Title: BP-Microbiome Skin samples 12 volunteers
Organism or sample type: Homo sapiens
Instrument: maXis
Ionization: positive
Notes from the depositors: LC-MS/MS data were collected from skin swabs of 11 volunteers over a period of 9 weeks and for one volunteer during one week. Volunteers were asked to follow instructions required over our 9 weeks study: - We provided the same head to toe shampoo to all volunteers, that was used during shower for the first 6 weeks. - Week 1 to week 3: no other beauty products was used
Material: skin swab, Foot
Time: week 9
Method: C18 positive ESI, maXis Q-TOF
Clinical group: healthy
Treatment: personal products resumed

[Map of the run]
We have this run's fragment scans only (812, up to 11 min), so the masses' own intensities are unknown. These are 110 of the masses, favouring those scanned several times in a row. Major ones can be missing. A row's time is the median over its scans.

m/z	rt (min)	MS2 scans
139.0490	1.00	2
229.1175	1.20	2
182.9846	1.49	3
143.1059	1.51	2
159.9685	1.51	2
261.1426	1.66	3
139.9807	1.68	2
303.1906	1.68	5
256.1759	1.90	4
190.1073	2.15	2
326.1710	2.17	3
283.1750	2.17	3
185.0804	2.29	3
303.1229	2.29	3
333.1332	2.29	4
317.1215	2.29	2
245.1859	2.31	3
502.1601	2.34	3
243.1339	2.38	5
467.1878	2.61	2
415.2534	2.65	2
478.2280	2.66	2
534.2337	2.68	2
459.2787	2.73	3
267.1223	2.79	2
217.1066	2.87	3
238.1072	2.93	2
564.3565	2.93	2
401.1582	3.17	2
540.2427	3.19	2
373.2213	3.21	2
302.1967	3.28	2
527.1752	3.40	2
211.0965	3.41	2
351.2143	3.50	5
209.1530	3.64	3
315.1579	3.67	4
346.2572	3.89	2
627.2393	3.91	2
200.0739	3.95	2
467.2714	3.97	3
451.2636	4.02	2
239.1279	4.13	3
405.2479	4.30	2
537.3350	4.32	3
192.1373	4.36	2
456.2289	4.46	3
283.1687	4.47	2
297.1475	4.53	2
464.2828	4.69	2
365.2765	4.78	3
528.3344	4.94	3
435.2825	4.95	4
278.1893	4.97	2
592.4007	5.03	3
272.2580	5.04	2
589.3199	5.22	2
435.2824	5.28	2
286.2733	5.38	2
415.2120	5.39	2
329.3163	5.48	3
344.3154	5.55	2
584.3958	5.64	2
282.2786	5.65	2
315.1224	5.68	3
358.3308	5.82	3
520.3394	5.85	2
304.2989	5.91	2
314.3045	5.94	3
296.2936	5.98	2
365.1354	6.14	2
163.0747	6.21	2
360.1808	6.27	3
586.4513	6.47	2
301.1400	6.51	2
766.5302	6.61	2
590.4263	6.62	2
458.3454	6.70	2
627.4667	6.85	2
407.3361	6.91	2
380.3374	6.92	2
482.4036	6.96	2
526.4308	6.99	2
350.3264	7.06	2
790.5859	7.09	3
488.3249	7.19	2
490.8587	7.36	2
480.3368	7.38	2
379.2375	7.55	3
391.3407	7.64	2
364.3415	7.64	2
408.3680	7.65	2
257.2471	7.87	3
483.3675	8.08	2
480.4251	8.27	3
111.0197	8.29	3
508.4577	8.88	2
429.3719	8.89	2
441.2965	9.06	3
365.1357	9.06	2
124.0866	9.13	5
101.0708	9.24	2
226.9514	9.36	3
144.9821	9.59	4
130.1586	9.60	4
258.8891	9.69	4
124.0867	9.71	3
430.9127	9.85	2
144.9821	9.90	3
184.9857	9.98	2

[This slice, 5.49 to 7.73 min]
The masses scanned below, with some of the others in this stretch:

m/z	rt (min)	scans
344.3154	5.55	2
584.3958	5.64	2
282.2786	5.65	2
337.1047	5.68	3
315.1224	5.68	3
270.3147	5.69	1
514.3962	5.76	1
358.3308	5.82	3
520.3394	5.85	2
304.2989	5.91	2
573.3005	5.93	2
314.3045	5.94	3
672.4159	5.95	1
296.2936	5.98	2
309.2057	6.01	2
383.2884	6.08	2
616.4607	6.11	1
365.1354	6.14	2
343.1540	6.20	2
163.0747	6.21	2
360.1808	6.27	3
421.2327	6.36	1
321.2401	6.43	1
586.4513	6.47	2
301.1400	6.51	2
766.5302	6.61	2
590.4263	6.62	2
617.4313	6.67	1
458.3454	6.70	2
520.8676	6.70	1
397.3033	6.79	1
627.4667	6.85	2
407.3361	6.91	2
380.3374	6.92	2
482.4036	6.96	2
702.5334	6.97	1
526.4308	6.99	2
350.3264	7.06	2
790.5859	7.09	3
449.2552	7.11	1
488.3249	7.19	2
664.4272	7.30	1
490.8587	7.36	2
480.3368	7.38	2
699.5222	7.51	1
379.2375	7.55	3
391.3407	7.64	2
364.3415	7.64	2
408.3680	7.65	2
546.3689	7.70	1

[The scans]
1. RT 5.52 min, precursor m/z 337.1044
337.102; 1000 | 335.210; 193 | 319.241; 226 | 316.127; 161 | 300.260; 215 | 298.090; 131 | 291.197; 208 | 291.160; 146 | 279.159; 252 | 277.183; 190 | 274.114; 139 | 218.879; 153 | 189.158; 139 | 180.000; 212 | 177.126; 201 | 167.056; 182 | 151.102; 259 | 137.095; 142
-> Composition C18H18NaO5+; not identified further. Another ion of the same compound would help confirm this. Much of the strong signal is not assigned to this ion.

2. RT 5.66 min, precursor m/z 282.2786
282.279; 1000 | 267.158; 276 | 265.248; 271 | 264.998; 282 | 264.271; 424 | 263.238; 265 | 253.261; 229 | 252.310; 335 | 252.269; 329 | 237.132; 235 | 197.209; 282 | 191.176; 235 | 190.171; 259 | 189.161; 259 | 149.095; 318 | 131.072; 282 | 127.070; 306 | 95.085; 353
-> Ion formula probably C18H36NO+.

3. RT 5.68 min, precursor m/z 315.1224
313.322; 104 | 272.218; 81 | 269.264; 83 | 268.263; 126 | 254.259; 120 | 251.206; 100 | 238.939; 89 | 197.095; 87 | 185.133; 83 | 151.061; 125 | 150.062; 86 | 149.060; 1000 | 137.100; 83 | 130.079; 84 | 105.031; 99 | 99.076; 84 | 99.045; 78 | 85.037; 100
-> Ion formula probably C18H19O5+. (p = 0.60).
Annotated peaks: 99.045 = C5H7O2+; 149.060 = C9H9O2+; 185.133 = C14H17+; 197.095 = C14H13O+
Possible structures for C18H18O5 [M+H]+ (probability): Diethylene glycol dibenzoate, O=C(OCCOCCOC(=O)c1ccccc1)c1ccccc1 43%; other 57%

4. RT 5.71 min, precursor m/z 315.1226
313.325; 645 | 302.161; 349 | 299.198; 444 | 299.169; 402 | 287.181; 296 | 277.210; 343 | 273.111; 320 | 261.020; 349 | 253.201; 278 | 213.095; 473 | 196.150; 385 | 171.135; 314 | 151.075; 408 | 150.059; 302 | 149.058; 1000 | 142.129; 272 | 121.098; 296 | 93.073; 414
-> Ion formula probably C18H19O5+. Much of the strong signal is not assigned to this ion.

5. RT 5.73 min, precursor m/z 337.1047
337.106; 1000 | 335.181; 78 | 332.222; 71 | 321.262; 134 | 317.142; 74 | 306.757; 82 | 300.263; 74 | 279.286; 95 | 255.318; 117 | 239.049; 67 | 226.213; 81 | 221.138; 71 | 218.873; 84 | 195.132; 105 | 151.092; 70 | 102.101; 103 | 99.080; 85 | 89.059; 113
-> Ion formula probably C18H18NaO5+. Another ion of the same compound would help confirm this.

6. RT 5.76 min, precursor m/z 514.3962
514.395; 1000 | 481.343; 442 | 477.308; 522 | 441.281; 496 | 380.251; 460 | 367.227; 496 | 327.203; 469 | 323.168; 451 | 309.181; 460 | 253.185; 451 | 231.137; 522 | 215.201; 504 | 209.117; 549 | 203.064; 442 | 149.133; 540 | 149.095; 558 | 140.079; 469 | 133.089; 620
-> Ion formula probably C25H56NO9+. A better scan would help confirm this. Much of the strong signal is not assigned to this ion.

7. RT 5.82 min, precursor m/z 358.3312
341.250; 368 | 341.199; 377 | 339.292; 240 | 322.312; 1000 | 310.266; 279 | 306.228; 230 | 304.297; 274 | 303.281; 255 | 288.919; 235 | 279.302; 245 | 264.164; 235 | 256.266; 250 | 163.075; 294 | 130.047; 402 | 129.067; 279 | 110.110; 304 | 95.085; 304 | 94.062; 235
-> Ion formula probably C21H44NO3+. Much of the strong signal is not assigned to this ion.

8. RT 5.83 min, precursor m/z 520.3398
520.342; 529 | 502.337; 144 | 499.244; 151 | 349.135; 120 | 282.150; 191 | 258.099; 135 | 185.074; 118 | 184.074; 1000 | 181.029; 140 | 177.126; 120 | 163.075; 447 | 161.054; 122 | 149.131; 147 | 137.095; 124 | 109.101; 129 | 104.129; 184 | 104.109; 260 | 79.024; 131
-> A weak lead: LPC 18:2, C26H50NO7P, [M+H]+. (p = 0.57).
Annotated peaks: 109.101 = C8H13+; 137.095 = C9H13O+; 149.131 = C11H17+; 163.075 = C10H11O2+; 177.126 = C12H17O+; 282.150 = C18H20NO2+; 520.342 = precursor

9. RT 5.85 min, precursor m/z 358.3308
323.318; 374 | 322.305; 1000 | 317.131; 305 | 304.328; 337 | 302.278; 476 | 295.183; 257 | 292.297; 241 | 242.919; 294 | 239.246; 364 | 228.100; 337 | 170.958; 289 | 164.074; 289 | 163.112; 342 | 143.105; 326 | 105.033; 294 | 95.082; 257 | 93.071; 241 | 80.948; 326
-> Ion formula probably C21H44NO3+. Much of the strong signal is not assigned to this ion.

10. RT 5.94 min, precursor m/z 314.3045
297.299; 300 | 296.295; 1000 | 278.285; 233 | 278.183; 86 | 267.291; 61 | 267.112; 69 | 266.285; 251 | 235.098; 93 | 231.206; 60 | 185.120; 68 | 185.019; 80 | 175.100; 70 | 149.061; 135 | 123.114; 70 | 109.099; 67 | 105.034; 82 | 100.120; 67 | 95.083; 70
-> Ion C19H40NO2+, likely [M+H]+ of C19H39NO2; structure open. (p = 0.82).
Annotated peaks: 266.285 = C18H36N+ (CH4O2 lost); 278.285 = C19H36N+ (2 H2O lost); 296.295 = C19H38NO+ (H2O lost)

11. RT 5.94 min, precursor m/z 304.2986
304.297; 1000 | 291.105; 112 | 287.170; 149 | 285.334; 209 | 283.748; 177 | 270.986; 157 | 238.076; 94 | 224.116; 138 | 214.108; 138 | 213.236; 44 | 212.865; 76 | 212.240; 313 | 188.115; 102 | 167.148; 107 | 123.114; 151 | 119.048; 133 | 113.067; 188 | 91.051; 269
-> Composition C21H38N+; not identified further. A better scan would help confirm this. Much of the strong signal is not assigned to this ion.

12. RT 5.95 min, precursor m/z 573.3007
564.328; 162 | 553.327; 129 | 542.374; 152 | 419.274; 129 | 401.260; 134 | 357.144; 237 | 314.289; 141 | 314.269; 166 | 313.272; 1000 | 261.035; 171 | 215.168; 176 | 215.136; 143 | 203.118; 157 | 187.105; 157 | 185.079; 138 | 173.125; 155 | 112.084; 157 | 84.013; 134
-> No formula scored well. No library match.

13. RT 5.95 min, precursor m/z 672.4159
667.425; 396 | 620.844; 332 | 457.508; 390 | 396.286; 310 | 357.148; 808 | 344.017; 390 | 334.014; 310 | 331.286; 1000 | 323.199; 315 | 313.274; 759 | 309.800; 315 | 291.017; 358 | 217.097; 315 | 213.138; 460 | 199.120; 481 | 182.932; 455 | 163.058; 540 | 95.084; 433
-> Ion formula probably C31H62NO14+. (p = 0.57).
Annotated peaks: 95.084 = C7H11+; 313.274 = C19H37O3+; 323.199 = C22H27O2+; 331.286 = C19H39O4+; 357.148 = C24H21O3+

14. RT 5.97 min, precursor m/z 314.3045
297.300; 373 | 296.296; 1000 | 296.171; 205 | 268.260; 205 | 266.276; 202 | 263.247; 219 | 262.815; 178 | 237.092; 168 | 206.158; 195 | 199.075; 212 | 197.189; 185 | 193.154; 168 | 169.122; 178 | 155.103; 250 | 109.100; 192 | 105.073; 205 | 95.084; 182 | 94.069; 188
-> Composition C19H40NO2+; not identified further. Much of the strong signal is not assigned to this ion.

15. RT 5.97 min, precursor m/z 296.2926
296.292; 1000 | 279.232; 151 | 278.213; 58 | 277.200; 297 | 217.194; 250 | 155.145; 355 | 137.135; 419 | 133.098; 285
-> Ion formula probably C19H38NO+. A better scan would help confirm this.

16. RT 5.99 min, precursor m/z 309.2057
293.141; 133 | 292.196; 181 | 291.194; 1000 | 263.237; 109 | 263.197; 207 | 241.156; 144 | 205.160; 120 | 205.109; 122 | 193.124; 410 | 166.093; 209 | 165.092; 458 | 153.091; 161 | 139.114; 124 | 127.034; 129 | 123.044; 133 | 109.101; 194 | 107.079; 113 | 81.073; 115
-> Ion formula probably C18H29O4+. (p = 0.81).
Annotated peaks: 109.101 = C8H13+; 123.044 = C7H7O2+; 153.091 = C9H13O2+; 165.092 = C10H13O2+; 205.160 = C14H21O+; 241.156 = C17H21O+; 291.194 = C18H27O3+ (H2O lost)

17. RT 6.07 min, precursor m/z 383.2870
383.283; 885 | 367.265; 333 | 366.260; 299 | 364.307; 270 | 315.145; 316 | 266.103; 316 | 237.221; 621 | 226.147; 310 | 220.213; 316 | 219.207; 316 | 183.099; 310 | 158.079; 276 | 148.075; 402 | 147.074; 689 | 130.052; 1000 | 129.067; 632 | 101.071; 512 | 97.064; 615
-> Neutral losses: NH3 to 366.260. Small ions: 101.071 C4H9N2O+. No formula scored well. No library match.

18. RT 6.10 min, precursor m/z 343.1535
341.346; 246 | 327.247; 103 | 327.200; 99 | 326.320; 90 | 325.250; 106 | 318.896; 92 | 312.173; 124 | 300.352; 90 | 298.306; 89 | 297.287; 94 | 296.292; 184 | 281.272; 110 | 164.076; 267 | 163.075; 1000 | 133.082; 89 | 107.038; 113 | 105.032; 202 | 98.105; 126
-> Likely Di(propylene glycol) dibenzoate, CC(COCC(C)OC(=O)c1ccccc1)OC(=O)c1ccccc1 or a close isomer (C20H22O5, [M+H]+). Much of the strong signal is not assigned to this ion.

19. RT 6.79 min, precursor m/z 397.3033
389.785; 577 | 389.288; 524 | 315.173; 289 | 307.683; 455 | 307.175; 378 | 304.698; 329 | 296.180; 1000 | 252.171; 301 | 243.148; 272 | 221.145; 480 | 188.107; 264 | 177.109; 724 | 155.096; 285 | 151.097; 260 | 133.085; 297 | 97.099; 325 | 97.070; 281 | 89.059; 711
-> Small ions: 89.059 C4H9O2+. Possible markers: 89.059 (polyethylene glycol unit). No formula scored well. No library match.

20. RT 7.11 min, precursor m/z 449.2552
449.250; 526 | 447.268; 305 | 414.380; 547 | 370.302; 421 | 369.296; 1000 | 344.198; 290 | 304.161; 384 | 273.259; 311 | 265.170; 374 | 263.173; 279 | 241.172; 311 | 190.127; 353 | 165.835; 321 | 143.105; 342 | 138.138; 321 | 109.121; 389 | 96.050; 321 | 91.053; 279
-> Composition C20H42NaO7S+; not identified further. A better scan would help confirm this. Much of the strong signal is not assigned to this ion.

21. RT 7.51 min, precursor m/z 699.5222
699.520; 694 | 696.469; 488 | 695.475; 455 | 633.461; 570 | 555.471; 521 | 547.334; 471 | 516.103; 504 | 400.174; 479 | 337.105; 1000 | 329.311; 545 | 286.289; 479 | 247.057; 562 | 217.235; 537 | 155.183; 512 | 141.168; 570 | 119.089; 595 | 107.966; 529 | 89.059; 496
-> Ion formula probably C36H75O12+. Another ion of the same compound would help confirm this. Much of the strong signal is not assigned to this ion.

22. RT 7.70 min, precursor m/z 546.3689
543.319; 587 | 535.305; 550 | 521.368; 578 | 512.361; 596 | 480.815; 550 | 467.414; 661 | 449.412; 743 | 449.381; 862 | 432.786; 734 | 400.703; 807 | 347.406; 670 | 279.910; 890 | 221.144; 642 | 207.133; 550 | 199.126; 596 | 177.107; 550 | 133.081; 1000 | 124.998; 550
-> Ion formula probably C25H56NO9S+. A better scan would help confirm this.

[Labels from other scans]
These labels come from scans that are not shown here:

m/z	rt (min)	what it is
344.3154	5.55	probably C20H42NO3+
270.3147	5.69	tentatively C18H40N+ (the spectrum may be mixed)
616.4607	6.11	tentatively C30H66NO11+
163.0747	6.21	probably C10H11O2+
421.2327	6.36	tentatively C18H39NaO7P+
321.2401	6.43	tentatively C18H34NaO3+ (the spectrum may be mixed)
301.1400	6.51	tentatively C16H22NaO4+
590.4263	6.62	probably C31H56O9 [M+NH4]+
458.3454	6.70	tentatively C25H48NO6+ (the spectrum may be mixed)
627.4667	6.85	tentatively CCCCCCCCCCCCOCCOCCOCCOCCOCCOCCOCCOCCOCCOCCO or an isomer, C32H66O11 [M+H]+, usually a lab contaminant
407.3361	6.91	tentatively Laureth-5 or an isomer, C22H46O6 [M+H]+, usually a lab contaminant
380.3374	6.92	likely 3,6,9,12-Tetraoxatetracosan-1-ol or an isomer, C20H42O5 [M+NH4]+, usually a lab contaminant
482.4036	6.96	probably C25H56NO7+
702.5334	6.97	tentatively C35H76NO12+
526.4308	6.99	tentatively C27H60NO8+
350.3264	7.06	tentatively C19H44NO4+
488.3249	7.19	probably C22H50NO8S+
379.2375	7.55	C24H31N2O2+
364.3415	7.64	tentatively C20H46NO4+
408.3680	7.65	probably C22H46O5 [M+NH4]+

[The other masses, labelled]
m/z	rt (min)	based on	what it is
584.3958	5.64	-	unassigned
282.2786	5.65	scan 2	tentatively C18H36NO+
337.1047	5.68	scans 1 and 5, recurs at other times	probably C18H18NaO5+ (the spectrum may be mixed) (perhaps background, or a peak's tail)
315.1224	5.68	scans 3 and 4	tentatively C18H19O5+
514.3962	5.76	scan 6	tentatively C25H56NO9+ (the spectrum may be mixed)
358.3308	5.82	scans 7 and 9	tentatively C21H44NO3+ (the spectrum may be mixed)
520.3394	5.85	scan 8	tentatively LPC 18:2, C26H50NO7P [M+H]+
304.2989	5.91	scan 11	probably C21H38N+ (the spectrum may be mixed)
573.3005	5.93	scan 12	unassigned
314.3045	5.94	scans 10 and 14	probably C19H39NO2 [M+H]+
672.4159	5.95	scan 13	tentatively C31H62NO14+
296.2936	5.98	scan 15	tentatively C19H38NO+
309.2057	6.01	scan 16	tentatively C18H29O4+
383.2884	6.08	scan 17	unassigned
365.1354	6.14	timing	probably [M+Na]+ of the molecule that gives 343.1540 (likely Di(propylene glycol) dibenzoate or an isomer), usually a lab contaminant
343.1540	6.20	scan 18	likely Di(propylene glycol) dibenzoate or an isomer, C20H22O5 [M+H]+ (the spectrum may be mixed), usually a lab contaminant
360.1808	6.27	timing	probably [M+NH4]+ of the molecule that gives 343.1540 (likely Di(propylene glycol) dibenzoate or an isomer), usually a lab contaminant
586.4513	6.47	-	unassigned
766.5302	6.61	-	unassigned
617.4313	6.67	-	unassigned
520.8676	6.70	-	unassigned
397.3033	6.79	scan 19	unassigned
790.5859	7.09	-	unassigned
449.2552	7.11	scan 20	probably C20H42NaO7S+ (the spectrum may be mixed)
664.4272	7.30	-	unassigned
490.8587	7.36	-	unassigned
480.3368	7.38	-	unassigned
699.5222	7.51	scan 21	tentatively C36H75O12+ (the spectrum may be mixed)
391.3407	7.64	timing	probably [M+H]+ of the molecule that gives 408.3680 (C22H46O5)
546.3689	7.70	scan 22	tentatively C25H56NO9S+

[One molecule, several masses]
- At 6.20 min, 3 masses probably come from one molecule, likely Di(propylene glycol) dibenzoate or an isomer (C20H22O5), usually a lab contaminant: 343.1540 [M+H]+, 365.1354 [M+Na]+ and 360.1808 [M+NH4]+.
- At 7.65 min, 2 masses probably come from one molecule, C22H46O5: 408.3680 [M+NH4]+ and 391.3407 [M+H]+.